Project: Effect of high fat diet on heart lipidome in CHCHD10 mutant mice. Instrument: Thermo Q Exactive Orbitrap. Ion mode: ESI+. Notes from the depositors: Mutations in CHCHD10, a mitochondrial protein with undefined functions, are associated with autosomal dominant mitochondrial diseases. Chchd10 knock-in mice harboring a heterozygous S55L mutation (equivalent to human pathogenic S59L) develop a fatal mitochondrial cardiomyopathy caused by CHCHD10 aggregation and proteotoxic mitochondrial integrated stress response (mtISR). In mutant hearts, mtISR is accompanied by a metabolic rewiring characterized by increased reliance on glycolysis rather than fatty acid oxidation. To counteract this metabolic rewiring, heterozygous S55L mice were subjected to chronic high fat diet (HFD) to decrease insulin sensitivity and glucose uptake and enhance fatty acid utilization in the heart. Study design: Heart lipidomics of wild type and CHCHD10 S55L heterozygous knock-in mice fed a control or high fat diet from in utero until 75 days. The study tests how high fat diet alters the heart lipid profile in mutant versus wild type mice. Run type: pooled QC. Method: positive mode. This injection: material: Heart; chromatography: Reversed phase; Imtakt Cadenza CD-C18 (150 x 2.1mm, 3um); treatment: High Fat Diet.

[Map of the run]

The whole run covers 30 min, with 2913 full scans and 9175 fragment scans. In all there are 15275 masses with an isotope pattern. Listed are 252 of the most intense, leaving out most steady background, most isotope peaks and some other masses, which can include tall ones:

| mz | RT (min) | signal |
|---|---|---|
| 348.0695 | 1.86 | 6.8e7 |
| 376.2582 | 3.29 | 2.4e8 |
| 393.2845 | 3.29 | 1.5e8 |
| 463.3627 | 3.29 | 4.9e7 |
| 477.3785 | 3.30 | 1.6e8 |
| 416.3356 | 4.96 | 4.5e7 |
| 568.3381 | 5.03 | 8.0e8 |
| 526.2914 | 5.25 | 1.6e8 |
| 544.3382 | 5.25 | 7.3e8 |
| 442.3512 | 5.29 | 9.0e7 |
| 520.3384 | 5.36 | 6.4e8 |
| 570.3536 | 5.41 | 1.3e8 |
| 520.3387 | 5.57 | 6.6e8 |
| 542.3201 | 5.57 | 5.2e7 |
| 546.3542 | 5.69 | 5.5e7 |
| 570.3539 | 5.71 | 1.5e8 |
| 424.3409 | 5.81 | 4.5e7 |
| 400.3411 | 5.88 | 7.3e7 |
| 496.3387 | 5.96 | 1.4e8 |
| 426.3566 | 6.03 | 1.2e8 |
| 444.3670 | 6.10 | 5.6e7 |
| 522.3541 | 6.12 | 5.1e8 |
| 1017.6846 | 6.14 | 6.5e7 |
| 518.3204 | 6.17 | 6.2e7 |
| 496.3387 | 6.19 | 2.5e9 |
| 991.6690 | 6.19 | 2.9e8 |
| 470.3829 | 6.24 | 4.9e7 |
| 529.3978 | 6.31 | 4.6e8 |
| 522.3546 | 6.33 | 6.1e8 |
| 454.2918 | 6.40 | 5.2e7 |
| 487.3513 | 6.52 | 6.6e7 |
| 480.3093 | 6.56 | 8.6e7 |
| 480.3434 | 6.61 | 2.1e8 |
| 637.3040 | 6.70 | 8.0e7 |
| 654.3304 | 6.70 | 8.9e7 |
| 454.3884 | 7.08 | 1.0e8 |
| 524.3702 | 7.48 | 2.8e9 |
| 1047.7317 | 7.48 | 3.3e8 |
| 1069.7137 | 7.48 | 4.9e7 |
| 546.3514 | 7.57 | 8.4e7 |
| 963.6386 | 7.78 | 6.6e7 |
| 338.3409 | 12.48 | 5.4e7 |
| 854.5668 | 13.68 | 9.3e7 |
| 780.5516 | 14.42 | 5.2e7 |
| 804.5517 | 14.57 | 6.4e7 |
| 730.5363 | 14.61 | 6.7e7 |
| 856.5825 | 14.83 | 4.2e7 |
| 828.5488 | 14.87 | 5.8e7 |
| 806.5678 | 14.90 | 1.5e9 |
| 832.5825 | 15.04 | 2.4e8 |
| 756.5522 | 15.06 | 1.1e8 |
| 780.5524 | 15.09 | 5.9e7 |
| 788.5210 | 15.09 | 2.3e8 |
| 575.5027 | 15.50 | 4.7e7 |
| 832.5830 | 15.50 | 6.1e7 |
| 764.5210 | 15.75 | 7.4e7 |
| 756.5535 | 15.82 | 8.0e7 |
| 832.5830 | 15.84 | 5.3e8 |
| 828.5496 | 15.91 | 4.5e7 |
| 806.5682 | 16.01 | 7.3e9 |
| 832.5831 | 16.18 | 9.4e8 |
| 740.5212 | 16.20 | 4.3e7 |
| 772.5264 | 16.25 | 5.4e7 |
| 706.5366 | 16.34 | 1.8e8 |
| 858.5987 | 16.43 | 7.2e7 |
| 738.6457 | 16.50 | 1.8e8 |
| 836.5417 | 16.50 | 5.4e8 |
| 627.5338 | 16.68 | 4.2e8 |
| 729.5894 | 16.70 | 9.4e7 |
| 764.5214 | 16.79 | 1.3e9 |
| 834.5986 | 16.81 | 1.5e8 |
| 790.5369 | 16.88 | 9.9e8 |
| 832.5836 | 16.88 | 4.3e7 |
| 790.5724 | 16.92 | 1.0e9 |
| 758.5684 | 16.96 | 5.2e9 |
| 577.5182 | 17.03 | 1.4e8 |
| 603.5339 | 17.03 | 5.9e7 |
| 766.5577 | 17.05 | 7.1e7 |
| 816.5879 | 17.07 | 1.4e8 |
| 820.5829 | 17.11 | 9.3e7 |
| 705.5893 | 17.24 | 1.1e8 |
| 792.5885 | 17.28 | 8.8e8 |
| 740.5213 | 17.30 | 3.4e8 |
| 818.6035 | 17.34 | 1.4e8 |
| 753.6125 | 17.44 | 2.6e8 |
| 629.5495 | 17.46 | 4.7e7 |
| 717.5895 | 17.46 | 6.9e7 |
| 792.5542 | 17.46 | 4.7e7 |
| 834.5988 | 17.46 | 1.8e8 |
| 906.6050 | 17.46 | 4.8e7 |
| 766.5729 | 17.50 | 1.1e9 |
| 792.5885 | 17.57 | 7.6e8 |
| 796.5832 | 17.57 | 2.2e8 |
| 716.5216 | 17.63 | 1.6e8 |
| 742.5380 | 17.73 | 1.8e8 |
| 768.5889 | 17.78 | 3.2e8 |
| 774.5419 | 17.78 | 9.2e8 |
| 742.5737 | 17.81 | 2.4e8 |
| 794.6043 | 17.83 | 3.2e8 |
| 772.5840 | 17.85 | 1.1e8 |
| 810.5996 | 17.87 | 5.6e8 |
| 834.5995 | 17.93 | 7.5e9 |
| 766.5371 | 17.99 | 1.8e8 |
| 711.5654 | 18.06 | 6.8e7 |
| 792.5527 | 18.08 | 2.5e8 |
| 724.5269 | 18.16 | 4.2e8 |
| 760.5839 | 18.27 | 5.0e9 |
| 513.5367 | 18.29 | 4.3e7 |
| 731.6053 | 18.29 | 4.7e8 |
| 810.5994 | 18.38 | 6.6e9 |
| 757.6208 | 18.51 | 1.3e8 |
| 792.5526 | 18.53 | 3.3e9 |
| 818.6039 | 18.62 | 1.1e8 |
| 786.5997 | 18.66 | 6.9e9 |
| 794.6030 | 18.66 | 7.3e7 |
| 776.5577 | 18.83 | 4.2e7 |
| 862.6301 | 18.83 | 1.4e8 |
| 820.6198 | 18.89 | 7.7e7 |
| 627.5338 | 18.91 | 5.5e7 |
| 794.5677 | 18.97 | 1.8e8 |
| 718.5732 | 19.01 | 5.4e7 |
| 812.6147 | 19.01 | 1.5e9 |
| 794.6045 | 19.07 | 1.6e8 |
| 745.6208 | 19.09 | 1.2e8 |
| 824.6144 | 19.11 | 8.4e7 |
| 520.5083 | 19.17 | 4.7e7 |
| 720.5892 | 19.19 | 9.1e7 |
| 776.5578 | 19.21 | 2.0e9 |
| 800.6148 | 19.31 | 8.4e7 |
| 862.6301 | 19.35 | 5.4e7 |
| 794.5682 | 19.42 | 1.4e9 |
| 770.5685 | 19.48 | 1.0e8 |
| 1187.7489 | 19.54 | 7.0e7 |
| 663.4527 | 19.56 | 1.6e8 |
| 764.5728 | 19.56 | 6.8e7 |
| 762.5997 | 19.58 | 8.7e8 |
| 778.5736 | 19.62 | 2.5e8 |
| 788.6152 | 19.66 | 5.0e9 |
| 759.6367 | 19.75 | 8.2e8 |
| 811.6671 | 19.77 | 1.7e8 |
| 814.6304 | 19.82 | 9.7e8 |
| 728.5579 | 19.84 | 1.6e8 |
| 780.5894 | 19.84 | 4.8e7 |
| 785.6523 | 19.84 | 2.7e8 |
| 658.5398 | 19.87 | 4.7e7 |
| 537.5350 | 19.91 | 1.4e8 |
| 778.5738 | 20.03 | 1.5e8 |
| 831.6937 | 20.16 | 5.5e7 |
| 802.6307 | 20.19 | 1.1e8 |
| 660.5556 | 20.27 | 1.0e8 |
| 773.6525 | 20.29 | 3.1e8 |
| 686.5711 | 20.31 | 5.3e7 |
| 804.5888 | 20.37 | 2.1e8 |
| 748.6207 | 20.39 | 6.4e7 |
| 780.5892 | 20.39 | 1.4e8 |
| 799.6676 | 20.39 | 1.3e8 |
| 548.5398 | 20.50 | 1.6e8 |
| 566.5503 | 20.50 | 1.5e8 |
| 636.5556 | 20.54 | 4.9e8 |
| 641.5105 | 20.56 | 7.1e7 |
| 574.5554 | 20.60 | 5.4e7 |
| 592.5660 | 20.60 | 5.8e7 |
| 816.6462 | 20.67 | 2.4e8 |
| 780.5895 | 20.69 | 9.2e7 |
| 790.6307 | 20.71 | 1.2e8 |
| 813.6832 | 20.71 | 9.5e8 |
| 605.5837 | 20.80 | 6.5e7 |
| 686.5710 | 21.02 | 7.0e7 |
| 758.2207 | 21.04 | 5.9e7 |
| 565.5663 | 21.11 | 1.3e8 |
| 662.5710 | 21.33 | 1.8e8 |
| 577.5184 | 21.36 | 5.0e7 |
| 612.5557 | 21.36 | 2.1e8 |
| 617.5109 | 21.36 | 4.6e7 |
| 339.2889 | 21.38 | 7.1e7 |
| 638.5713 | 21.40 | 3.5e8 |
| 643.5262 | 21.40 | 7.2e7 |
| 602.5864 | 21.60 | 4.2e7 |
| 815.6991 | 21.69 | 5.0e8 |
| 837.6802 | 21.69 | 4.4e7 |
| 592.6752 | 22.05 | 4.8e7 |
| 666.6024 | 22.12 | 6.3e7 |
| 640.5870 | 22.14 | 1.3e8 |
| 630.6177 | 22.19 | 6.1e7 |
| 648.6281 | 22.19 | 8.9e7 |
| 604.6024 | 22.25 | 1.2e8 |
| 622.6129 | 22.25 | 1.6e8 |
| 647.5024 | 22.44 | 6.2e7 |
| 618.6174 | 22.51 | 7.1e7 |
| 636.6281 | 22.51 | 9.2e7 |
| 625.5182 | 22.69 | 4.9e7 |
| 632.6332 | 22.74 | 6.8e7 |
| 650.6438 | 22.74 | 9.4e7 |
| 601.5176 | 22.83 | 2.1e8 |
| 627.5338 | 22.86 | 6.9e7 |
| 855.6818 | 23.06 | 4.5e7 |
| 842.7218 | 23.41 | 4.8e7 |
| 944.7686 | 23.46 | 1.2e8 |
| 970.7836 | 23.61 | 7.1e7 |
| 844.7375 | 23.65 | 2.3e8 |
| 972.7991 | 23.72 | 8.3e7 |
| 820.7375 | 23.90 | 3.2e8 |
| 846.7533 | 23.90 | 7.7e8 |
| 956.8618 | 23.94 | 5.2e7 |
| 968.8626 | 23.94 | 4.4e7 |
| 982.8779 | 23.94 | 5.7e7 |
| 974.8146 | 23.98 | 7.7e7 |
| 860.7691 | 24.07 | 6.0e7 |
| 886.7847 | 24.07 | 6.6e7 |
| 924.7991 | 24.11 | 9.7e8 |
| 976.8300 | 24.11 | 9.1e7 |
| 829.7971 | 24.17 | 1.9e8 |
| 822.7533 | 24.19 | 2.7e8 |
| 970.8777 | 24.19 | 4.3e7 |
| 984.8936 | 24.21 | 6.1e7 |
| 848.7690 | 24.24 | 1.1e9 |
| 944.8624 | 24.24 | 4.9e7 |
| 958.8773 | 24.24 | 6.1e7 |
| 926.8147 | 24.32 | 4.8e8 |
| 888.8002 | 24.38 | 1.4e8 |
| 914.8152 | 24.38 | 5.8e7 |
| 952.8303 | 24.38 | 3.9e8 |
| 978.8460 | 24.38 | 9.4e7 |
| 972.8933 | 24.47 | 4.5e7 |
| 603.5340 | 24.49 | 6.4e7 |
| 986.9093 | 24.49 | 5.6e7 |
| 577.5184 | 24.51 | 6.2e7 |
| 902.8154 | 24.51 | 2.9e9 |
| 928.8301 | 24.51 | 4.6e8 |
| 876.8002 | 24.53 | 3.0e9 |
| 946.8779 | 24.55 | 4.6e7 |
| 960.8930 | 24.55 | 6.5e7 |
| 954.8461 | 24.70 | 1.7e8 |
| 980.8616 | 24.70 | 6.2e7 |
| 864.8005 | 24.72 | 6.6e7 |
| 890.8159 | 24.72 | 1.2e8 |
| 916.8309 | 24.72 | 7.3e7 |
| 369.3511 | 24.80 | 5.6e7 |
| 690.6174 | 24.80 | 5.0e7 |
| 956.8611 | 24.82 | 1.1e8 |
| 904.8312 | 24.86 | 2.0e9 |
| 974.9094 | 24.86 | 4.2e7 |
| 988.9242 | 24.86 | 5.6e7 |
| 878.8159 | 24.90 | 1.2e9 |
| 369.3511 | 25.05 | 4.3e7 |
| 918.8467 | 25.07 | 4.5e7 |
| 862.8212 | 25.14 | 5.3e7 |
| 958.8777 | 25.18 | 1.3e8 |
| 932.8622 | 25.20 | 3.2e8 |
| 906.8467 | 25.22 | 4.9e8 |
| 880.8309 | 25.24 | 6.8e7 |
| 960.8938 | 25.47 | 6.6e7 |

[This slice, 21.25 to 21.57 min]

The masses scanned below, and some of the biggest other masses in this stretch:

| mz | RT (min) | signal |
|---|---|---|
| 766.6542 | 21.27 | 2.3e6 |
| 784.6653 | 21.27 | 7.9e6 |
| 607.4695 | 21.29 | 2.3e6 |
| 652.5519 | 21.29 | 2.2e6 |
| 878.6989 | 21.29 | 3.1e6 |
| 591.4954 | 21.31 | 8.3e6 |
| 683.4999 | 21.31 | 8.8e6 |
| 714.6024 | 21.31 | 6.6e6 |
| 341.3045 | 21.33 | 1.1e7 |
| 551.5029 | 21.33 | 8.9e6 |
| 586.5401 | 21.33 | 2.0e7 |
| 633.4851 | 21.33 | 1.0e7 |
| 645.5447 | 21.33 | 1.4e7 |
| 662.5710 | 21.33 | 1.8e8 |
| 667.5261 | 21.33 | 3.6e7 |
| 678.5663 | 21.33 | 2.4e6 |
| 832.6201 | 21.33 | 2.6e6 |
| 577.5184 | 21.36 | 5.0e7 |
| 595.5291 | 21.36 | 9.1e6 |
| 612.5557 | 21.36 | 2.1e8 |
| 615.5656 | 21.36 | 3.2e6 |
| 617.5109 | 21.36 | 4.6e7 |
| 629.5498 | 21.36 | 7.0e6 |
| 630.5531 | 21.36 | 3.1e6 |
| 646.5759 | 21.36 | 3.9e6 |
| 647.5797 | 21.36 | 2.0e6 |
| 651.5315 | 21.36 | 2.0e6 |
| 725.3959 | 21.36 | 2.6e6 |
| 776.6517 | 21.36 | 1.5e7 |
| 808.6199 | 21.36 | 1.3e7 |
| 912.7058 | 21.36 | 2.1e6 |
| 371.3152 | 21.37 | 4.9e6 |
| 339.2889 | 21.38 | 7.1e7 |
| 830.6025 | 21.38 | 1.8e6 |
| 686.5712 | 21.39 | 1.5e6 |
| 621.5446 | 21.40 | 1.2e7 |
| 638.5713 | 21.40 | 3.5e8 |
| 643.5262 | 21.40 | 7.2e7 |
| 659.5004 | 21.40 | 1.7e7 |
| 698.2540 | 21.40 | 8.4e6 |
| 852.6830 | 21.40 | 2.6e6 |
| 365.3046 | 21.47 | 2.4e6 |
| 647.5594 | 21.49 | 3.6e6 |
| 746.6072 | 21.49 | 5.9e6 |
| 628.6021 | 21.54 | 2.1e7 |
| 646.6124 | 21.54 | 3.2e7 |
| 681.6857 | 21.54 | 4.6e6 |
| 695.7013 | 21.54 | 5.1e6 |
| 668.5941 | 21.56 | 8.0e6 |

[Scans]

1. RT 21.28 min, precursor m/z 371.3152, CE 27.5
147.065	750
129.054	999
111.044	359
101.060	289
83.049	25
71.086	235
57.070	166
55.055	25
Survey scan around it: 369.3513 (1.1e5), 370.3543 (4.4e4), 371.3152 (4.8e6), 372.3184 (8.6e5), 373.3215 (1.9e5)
Putatively Di(2-ethylhexyl) adipate (C22H42O4, [M+H]+): CCCCC(CC)COC(=O)CCCCC(=O)OCC(CC)CCCC. Compound class: Lipids and lipid-like molecules > Fatty Acyls.
Peaks:
m/z 55.055 C4H7+
m/z 57.070 C4H9+
m/z 71.086 C5H11+
m/z 101.060 C5H9O2+
m/z 111.044 C6H7O2+
m/z 129.054 C6H9O3+
m/z 147.065 C6H11O4+

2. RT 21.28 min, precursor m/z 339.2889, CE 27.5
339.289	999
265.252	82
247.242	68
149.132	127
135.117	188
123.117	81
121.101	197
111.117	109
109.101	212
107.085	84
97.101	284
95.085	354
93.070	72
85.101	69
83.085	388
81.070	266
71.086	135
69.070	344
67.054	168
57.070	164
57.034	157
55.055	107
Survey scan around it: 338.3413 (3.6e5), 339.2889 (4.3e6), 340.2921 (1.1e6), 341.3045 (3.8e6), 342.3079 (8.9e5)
The ion is C21H39O3+. Likely class: Glycerolipids. Possibly formed in the source.
Peaks:
m/z 55.055 C4H7+
m/z 57.034 C3H5O+
m/z 57.070 C4H9+
m/z 67.054 C5H7+
m/z 69.070 C5H9+
m/z 71.086 C5H11+
m/z 81.070 C6H9+
m/z 83.085 C6H11+
m/z 85.101 C6H13+
m/z 93.070 C7H9+
m/z 95.085 C7H11+
m/z 97.101 C7H13+
m/z 107.085 C8H11+
m/z 109.101 C8H13+
m/z 111.117 C8H15+
m/z 121.101 C9H13+
m/z 123.117 C9H15+
m/z 135.117 C10H15+
m/z 149.132 C11H17+
m/z 247.242 C18H31+ (loss of C3H8O3)
m/z 265.252 C18H33O+ (loss of C3H6O2)
m/z 339.289 C21H39O3+ precursor

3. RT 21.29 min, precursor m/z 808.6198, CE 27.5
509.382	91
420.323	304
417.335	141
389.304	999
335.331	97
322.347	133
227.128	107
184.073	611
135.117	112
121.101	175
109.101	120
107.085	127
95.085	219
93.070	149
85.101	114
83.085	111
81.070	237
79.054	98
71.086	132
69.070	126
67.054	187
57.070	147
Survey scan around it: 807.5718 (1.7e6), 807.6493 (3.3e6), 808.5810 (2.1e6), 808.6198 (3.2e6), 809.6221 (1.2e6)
The ion is C47H87NO7P+. Likely class: Glycerophospholipids.
Peaks:
m/z 57.070 C4H9+
m/z 67.054 C5H7+
m/z 69.070 C5H9+
m/z 71.086 C5H11+
m/z 79.054 C6H7+
m/z 81.070 C6H9+
m/z 83.085 C6H11+
m/z 85.101 C6H13+
m/z 93.070 C7H9+
m/z 95.085 C7H11+
m/z 107.085 C8H11+
m/z 109.101 C8H13+
m/z 121.101 C9H13+
m/z 135.117 C10H15+
m/z 227.128 C12H19O4+
m/z 322.347 C22H44N+
m/z 335.331 C23H43O+
m/z 389.304 C25H41O3+
m/z 417.335 C27H45O3+
m/z 420.323 C22H47NO4P+

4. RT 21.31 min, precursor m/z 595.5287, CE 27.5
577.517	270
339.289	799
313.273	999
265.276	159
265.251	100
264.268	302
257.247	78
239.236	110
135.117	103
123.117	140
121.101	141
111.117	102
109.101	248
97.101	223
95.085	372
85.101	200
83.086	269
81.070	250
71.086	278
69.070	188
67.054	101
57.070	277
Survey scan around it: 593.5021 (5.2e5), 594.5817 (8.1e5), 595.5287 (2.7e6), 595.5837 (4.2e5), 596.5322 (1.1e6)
Likely formula C37H70O5 ([M+H]+, ion C37H71O5+). Likely class: Glycerolipids.
Peaks:
m/z 57.070 C4H9+
m/z 67.054 C5H7+
m/z 69.070 C5H9+
m/z 71.086 C5H11+
m/z 81.070 C6H9+
m/z 83.086 C6H11+
m/z 85.101 C6H13+
m/z 95.085 C7H11+
m/z 97.101 C7H13+
m/z 109.101 C8H13+
m/z 111.117 C8H15+
m/z 121.101 C9H13+
m/z 123.117 C9H15+
m/z 135.117 C10H15+
m/z 239.236 C16H31O+
m/z 257.247 C16H33O2+
m/z 265.251 C18H33O+
m/z 313.273 C19H37O3+
m/z 339.289 C21H39O3+
m/z 577.517 C37H69O4+ (loss of H2O)

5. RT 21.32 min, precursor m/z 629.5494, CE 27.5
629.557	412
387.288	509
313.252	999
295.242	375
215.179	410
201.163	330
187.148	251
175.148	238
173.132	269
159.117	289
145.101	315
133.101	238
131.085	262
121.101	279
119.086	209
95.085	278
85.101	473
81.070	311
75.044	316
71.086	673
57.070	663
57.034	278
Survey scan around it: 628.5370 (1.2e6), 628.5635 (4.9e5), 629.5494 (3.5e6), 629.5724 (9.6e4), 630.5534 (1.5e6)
The ion is C41H73O4+.
Peaks:
m/z 57.034 C3H5O+
m/z 57.070 C4H9+
m/z 71.086 C5H11+
m/z 75.044 C3H7O2+
m/z 81.070 C6H9+
m/z 85.101 C6H13+
m/z 95.085 C7H11+
m/z 119.086 C9H11+
m/z 121.101 C9H13+
m/z 131.085 C10H11+
m/z 133.101 C10H13+
m/z 145.101 C11H13+
m/z 159.117 C12H15+
m/z 173.132 C13H17+
m/z 175.148 C13H19+
m/z 187.148 C14H19+
m/z 201.163 C15H21+
m/z 215.179 C16H23+
m/z 295.242 C22H31+
m/z 313.252 C22H33O+
m/z 387.288 C25H39O3+
m/z 629.557 C41H73O4+ precursor

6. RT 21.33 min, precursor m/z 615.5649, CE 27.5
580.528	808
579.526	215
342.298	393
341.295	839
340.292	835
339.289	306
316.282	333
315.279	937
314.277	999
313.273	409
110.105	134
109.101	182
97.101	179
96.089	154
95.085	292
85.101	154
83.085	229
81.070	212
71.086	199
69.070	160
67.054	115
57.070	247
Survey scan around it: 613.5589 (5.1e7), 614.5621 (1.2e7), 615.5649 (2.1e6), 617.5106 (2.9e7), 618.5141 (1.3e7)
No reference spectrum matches. No confident formula. Neutral losses: H2O + NH3 to 580.528. By mass alone: 109.101 C8H13+, 97.101 C7H13+, 95.085 C7H11+, 85.101 C6H13+, 83.085 C6H11+, 81.070 C6H9+, 71.086 C5H11+, 69.070 C5H9+, 67.054 C5H7+, 57.070 C4H9+.

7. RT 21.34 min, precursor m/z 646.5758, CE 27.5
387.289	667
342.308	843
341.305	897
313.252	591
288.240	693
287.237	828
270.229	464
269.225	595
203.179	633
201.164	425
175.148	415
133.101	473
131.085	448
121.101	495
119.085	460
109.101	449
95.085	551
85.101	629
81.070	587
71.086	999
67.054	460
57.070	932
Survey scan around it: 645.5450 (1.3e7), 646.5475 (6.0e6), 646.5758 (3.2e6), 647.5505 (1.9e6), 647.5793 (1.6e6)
Likely formula C41H72O4 ([M+NH4]+, ion C41H76NO4+). Likely class: Glycerolipids.
Peaks:
m/z 57.070 C4H9+
m/z 67.054 C5H7+
m/z 71.086 C5H11+
m/z 81.070 C6H9+
m/z 85.101 C6H13+
m/z 95.085 C7H11+
m/z 109.101 C8H13+
m/z 119.085 C9H11+
m/z 121.101 C9H13+
m/z 131.085 C10H11+
m/z 133.101 C10H13+
m/z 175.148 C13H19+
m/z 201.164 C15H21+
m/z 203.179 C15H23+
m/z 269.225 C20H29+
m/z 287.237 C20H31O+
m/z 313.252 C22H33O+
m/z 341.305 C21H41O3+

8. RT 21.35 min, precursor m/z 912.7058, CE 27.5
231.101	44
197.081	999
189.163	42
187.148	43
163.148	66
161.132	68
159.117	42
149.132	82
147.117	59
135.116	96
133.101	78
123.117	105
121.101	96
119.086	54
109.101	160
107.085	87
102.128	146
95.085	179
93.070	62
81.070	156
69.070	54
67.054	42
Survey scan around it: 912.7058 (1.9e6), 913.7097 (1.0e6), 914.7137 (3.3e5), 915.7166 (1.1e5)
Likely formula C59H90O6 ([M+NH4]+, ion C59H94NO6+).
Peaks:
m/z 67.054 C5H7+
m/z 69.070 C5H9+
m/z 81.070 C6H9+
m/z 93.070 C7H9+
m/z 95.085 C7H11+
m/z 107.085 C8H11+
m/z 109.101 C8H13+
m/z 119.086 C9H11+
m/z 121.101 C9H13+
m/z 123.117 C9H15+
m/z 133.101 C10H13+
m/z 135.116 C10H15+
m/z 147.117 C11H15+
m/z 149.132 C11H17+
m/z 159.117 C12H15+
m/z 161.132 C12H17+
m/z 163.148 C12H19+
m/z 187.148 C14H19+
m/z 189.163 C14H21+
m/z 197.081 C10H13O4+
m/z 231.101 C14H15O3+

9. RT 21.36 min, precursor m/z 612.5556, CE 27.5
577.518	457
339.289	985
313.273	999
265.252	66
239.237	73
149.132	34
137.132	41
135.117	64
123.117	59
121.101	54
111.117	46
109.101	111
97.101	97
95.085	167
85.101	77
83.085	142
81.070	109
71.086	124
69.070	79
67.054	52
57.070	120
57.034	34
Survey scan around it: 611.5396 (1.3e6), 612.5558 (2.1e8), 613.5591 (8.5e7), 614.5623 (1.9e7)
Appears at about the same time as scan 4, and the two masses fit one molecule, C37H70O5, as [M+H]+ there and [M+NH4]+ here. Fragments are those of a diacylglycerol. Mass fits DG 16:0_18:1, C37H70O5, as [M+NH4]+.
Peaks:
m/z 57.070 C4H9+
m/z 67.054 C5H7+
m/z 69.070 C5H9+
m/z 71.086 C5H11+
m/z 81.070 C6H9+
m/z 83.085 C6H11+
m/z 85.101 C6H13+
m/z 95.085 C7H11+
m/z 97.101 C7H13+
m/z 109.101 C8H13+
m/z 111.117 C8H15+
m/z 121.101 C9H13+
m/z 123.117 C9H15+
m/z 135.117 C10H15+
m/z 137.132 C10H17+
m/z 239.237 C16H31O+
m/z 265.252 C18H33O+
m/z 313.273 C19H37O3+
m/z 339.289 C21H39O3+
m/z 577.518 C37H69O4+ (loss of H2O + NH3)

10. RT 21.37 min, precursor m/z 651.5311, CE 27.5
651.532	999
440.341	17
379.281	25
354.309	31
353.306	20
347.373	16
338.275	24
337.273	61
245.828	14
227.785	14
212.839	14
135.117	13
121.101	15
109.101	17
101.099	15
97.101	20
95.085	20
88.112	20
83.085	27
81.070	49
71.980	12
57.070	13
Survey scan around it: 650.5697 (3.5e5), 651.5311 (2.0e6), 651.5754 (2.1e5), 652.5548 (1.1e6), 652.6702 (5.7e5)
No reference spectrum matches. No confident formula. By mass alone: 135.117 C10H15+, 121.101 C9H13+, 109.101 C8H13+, 97.101 C7H13+, 95.085 C7H11+, 88.112 C5H14N+, 83.085 C6H11+, 81.070 C6H9+, 57.070 C4H9+.

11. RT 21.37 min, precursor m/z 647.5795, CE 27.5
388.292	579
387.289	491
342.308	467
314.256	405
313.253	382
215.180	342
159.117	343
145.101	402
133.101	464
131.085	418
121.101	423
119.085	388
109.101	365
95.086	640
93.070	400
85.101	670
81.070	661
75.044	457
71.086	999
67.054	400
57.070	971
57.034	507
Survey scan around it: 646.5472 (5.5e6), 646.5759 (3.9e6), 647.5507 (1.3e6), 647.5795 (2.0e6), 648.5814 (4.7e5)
The ion is C41H76NO4+. Likely class: Glycerolipids. The selected precursor is its M+1 isotope peak.

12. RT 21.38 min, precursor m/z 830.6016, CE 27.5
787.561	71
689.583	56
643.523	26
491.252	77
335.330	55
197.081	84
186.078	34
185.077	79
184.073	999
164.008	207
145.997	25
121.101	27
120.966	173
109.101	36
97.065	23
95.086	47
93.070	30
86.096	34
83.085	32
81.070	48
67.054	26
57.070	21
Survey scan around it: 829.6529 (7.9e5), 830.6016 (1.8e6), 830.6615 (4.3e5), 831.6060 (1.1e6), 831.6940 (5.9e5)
The ion is C47H86NNaO7P+. This ion alone may not settle the call.
Peaks:
m/z 81.070 C6H9+
m/z 95.086 C7H11+
m/z 164.008 C2H8NNaO4P+
m/z 197.081 C10H13O4+
m/z 335.330 C23H43O+
m/z 491.252 C25H41NaO6P+
m/z 689.583 C45H78NaO3+
m/z 787.561 C45H81NaO7P+ (loss of C2H5N)

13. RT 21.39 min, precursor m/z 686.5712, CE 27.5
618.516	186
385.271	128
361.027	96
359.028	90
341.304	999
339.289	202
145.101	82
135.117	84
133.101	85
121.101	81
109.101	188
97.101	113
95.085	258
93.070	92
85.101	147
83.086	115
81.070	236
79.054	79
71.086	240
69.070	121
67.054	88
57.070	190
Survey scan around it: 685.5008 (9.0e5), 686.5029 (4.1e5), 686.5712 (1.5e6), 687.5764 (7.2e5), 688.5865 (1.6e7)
Level 3: DG 18:0_22:6 | C43H72O5 | [M+NH4]+. Chain lengths come from the fragments; sn-positions and double-bond positions are open.
Peaks:
m/z 57.070 C4H9+
m/z 67.054 C5H7+
m/z 69.070 C5H9+
m/z 71.086 C5H11+
m/z 79.054 C6H7+
m/z 81.070 C6H9+
m/z 83.086 C6H11+
m/z 85.101 C6H13+
m/z 93.070 C7H9+
m/z 95.085 C7H11+
m/z 97.101 C7H13+
m/z 109.101 C8H13+
m/z 121.101 C9H13+
m/z 133.101 C10H13+
m/z 135.117 C10H15+
m/z 145.101 C11H13+
m/z 339.289 C21H39O3+
m/z 341.304 C21H41O3+

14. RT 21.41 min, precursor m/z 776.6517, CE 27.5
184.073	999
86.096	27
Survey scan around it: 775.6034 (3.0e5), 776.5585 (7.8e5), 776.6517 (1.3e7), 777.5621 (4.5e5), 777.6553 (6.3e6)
Likely formula C44H90NO7P ([M+H]+, ion C44H91NO7P+).

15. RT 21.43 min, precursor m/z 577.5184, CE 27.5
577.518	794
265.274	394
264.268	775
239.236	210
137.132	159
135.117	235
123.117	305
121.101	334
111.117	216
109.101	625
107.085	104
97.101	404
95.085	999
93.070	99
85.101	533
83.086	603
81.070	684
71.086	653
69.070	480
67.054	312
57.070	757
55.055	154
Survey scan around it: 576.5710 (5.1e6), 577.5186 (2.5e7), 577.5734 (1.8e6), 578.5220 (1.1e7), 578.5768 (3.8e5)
Elutes with scan 9, and together they fit one molecule, C37H70O5, as [M+NH4]+ there and [M+H-H2O]+ here. That would make the ion C37H69O4+.
Peaks:
m/z 55.055 C4H7+
m/z 57.070 C4H9+
m/z 67.054 C5H7+
m/z 69.070 C5H9+
m/z 71.086 C5H11+
m/z 81.070 C6H9+
m/z 83.086 C6H11+
m/z 85.101 C6H13+
m/z 93.070 C7H9+
m/z 95.085 C7H11+
m/z 97.101 C7H13+
m/z 107.085 C8H11+
m/z 109.101 C8H13+
m/z 111.117 C8H15+
m/z 121.101 C9H13+
m/z 123.117 C9H15+
m/z 135.117 C10H15+
m/z 137.132 C10H17+
m/z 239.236 C16H31O+
m/z 577.518 C37H69O4+ precursor

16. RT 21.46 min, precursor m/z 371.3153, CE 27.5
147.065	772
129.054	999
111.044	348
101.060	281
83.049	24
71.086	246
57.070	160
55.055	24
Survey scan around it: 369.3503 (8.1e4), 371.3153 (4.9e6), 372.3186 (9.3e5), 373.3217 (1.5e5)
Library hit: Di(2-ethylhexyl) adipate; C22H42O4; [M+H]+; CCCCC(CC)COC(=O)CCCCC(=O)OCC(CC)CCCC.
Peaks:
m/z 55.055 C4H7+
m/z 57.070 C4H9+
m/z 71.086 C5H11+
m/z 101.060 C5H9O2+
m/z 111.044 C6H7O2+
m/z 129.054 C6H9O3+
m/z 147.065 C6H11O4+

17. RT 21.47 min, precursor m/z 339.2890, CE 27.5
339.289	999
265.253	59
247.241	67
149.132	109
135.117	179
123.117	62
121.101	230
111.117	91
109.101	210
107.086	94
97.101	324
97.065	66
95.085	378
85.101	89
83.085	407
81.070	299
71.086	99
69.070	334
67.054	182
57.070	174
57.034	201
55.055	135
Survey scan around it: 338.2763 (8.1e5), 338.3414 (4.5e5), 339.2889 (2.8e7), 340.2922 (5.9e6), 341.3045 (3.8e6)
Appears at about the same time as scan 9, which has this ion among its fragments, so it may be a piece formed before the scan. Without that clue: The ion is C21H39O3+. Likely class: Glycerolipids. Possibly formed in the source.
Peaks:
m/z 55.055 C4H7+
m/z 57.034 C3H5O+
m/z 57.070 C4H9+
m/z 67.054 C5H7+
m/z 69.070 C5H9+
m/z 71.086 C5H11+
m/z 81.070 C6H9+
m/z 83.085 C6H11+
m/z 85.101 C6H13+
m/z 95.085 C7H11+
m/z 97.065 C6H9O+
m/z 97.101 C7H13+
m/z 107.086 C8H11+
m/z 109.101 C8H13+
m/z 111.117 C8H15+
m/z 121.101 C9H13+
m/z 123.117 C9H15+
m/z 135.117 C10H15+
m/z 149.132 C11H17+
m/z 247.241 C18H31+ (loss of C3H8O3)
m/z 265.253 C18H33O+ (loss of C3H6O2)
m/z 339.289 C21H39O3+ precursor

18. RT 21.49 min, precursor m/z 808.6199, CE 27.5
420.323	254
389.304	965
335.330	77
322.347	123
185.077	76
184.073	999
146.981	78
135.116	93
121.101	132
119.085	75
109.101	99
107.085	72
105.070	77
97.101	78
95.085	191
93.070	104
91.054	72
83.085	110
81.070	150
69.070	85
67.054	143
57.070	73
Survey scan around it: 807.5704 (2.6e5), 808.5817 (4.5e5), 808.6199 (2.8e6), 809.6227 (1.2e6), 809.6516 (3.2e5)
The ion is C47H87NO7P+.
Peaks:
m/z 57.070 C4H9+
m/z 67.054 C5H7+
m/z 69.070 C5H9+
m/z 81.070 C6H9+
m/z 83.085 C6H11+
m/z 91.054 C7H7+
m/z 93.070 C7H9+
m/z 95.085 C7H11+
m/z 97.101 C7H13+
m/z 105.070 C8H9+
m/z 107.085 C8H11+
m/z 109.101 C8H13+
m/z 119.085 C9H11+
m/z 121.101 C9H13+
m/z 135.116 C10H15+
m/z 322.347 C22H44N+
m/z 335.330 C23H43O+
m/z 389.304 C25H41O3+
m/z 420.323 C22H47NO4P+

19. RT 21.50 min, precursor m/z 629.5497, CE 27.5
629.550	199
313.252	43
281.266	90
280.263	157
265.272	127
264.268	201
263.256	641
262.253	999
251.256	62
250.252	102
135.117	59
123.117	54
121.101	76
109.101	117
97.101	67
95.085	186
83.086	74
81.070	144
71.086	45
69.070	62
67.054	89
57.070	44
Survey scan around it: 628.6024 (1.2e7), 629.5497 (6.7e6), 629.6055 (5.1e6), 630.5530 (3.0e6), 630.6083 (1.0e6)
Appears at about the same time as scan 7, and together they fit one molecule, C41H72O4, as [M+NH4]+ there and [M+H]+ here. That would make the ion C41H73O4+.

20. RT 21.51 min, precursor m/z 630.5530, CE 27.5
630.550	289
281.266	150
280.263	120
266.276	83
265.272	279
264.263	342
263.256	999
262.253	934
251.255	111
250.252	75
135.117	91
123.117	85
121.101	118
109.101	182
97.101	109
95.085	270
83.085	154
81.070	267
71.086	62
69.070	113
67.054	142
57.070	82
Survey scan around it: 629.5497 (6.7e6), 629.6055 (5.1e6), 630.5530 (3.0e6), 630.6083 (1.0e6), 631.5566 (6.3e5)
The ion is C41H73O4+. The selected precursor is its M+1 isotope peak.

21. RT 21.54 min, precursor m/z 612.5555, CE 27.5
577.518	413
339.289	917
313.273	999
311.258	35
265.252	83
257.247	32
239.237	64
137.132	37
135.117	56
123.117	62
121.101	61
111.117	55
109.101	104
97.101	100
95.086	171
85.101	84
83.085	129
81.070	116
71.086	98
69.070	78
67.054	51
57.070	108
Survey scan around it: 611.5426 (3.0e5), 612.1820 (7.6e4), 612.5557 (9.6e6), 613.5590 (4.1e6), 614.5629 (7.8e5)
This mass peaks at the same time as that of scan 4, and the two masses fit one molecule, C37H70O5, as [M+H]+ there and [M+NH4]+ here. Level 3: DG 16:0_18:1 | C37H70O5 | [M+NH4]+.
Peaks:
m/z 57.070 C4H9+
m/z 67.054 C5H7+
m/z 69.070 C5H9+
m/z 71.086 C5H11+
m/z 81.070 C6H9+
m/z 83.085 C6H11+
m/z 85.101 C6H13+
m/z 95.086 C7H11+
m/z 97.101 C7H13+
m/z 109.101 C8H13+
m/z 111.117 C8H15+
m/z 121.101 C9H13+
m/z 123.117 C9H15+
m/z 135.117 C10H15+
m/z 239.237 C16H31O+
m/z 265.252 C18H33O+
m/z 313.273 C19H37O3+
m/z 339.289 C21H39O3+
m/z 577.518 C37H69O4+ (loss of H2O + NH3)

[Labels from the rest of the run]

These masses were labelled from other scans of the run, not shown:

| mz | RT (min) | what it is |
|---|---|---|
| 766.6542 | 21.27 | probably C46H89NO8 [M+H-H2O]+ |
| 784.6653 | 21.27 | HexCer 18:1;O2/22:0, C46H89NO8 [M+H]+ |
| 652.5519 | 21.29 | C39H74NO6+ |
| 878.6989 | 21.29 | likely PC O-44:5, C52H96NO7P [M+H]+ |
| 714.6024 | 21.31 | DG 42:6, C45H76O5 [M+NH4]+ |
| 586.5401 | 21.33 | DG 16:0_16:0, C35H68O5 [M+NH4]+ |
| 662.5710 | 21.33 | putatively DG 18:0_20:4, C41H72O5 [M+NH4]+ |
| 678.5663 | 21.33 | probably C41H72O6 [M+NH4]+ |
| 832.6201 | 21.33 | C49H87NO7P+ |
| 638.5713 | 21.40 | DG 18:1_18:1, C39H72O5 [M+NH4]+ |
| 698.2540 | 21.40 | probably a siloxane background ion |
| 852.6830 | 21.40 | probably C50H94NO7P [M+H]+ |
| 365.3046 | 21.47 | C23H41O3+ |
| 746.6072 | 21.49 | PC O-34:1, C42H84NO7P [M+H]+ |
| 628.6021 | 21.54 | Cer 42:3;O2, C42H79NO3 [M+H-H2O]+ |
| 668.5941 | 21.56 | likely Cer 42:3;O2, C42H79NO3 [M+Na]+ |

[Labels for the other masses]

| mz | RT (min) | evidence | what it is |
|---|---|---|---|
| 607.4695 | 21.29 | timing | probably [M+K]+ of the molecule that gives 586.5401 (DG 16:0_16:0) |
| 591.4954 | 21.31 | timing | probably [M+Na]+ of the molecule that gives 586.5401 (DG 16:0_16:0) |
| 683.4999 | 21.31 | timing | probably [M+K]+ of the molecule that gives 662.5710 (putatively DG 18:0_20:4) |
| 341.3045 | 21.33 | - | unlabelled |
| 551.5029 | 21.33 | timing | probably [M+H-H2O]+ of the molecule that gives 586.5401 (DG 16:0_16:0) |
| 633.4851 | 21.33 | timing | probably [M+K]+ of the molecule that gives 612.5557 (DG 16:0_18:1) |
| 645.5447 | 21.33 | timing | probably [M+H]+ of the molecule that gives 662.5710 (putatively DG 18:0_20:4) |
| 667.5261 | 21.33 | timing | probably [M+Na]+ of the molecule that gives 662.5710 (putatively DG 18:0_20:4) |
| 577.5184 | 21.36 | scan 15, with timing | probably [M+H-H2O]+ of the molecule that gives 612.5557 (DG 16:0_18:1) |
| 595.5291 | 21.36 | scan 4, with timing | probably [M+H]+ of the molecule that gives 612.5557 (DG 16:0_18:1) |
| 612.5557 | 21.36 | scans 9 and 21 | DG 16:0_18:1, C37H70O5 [M+NH4]+ |
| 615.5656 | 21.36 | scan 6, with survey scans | probably an isotope peak of 612.5557 |
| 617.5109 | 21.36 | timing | probably [M+Na]+ of the molecule that gives 612.5557 (DG 16:0_18:1) |
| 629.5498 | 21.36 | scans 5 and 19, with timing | probably [M+H]+ of the molecule that gives 646.5759 (C41H72O4) |
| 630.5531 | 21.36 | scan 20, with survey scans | probably an isotope peak of 629.5498 |
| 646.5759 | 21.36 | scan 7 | probably C41H72O4 [M+NH4]+ |
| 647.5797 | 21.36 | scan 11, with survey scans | probably an isotope peak of 646.5759 |
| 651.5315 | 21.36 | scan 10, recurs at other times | unlabelled (perhaps background, or a peak's tail) |
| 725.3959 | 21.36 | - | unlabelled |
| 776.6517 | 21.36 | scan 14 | probably C44H90NO7P [M+H]+ |
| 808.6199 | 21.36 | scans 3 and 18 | C47H87NO7P+ |
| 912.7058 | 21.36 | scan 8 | probably C59H90O6 [M+NH4]+ |
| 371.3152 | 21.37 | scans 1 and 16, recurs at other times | putatively Di(2-ethylhexyl) adipate, C22H42O4 [M+H]+, usually a lab contaminant (perhaps background, or a peak's tail) |
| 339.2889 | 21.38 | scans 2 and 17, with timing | C21H39O3+, probably an in-source fragment of the molecule that gives 612.5557 (DG 16:0_18:1) |
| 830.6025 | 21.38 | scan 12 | probably C47H86NNaO7P+ |
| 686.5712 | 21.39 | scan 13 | DG 18:0_22:6, C43H72O5 [M+NH4]+ |
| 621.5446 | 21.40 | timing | probably [M+H]+ of the molecule that gives 638.5713 (DG 18:1_18:1) |
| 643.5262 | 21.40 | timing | probably [M+Na]+ of the molecule that gives 638.5713 (DG 18:1_18:1) |
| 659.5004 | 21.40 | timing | probably [M+K]+ of the molecule that gives 638.5713 (DG 18:1_18:1) |
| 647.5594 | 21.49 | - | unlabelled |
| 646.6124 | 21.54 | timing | probably [M+H]+ of the molecule that gives 668.5941 (likely Cer 42:3;O2) |
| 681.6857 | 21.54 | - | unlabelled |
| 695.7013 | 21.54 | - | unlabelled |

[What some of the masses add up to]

- At 21.33 min, 4 masses probably come from one molecule, putatively DG 18:0_20:4 (C41H72O5): 662.5710 [M+NH4]+, 645.5447 [M+H]+, 667.5261 [M+Na]+ and 683.4999 [M+K]+.
- At 21.33 min, 4 masses probably come from one molecule, DG 16:0_16:0 (C35H68O5): 586.5401 [M+NH4]+, 591.4954 [M+Na]+, 607.4695 [M+K]+ and 551.5029 [M+H-H2O]+.
- At 21.36 min, 6 masses probably come from one molecule, DG 16:0_18:1 (C37H70O5): 612.5557 [M+NH4]+, 595.5291 [M+H]+, 617.5109 [M+Na]+, 633.4851 [M+K]+, 577.5184 [M+H-H2O]+ and 339.2889 fragment.
- At 21.36 min, 2 masses probably come from one molecule, C41H72O4: 646.5759 [M+NH4]+ and 629.5498 [M+H]+.
- At 21.40 min, 4 masses probably come from one molecule, DG 18:1_18:1 (C39H72O5): 638.5713 [M+NH4]+, 621.5446 [M+H]+, 643.5262 [M+Na]+ and 659.5004 [M+K]+.
- At 21.56 min, 2 masses probably come from one molecule, likely Cer 42:3;O2 (C42H79NO3): 668.5941 [M+Na]+ and 646.6124 [M+H]+.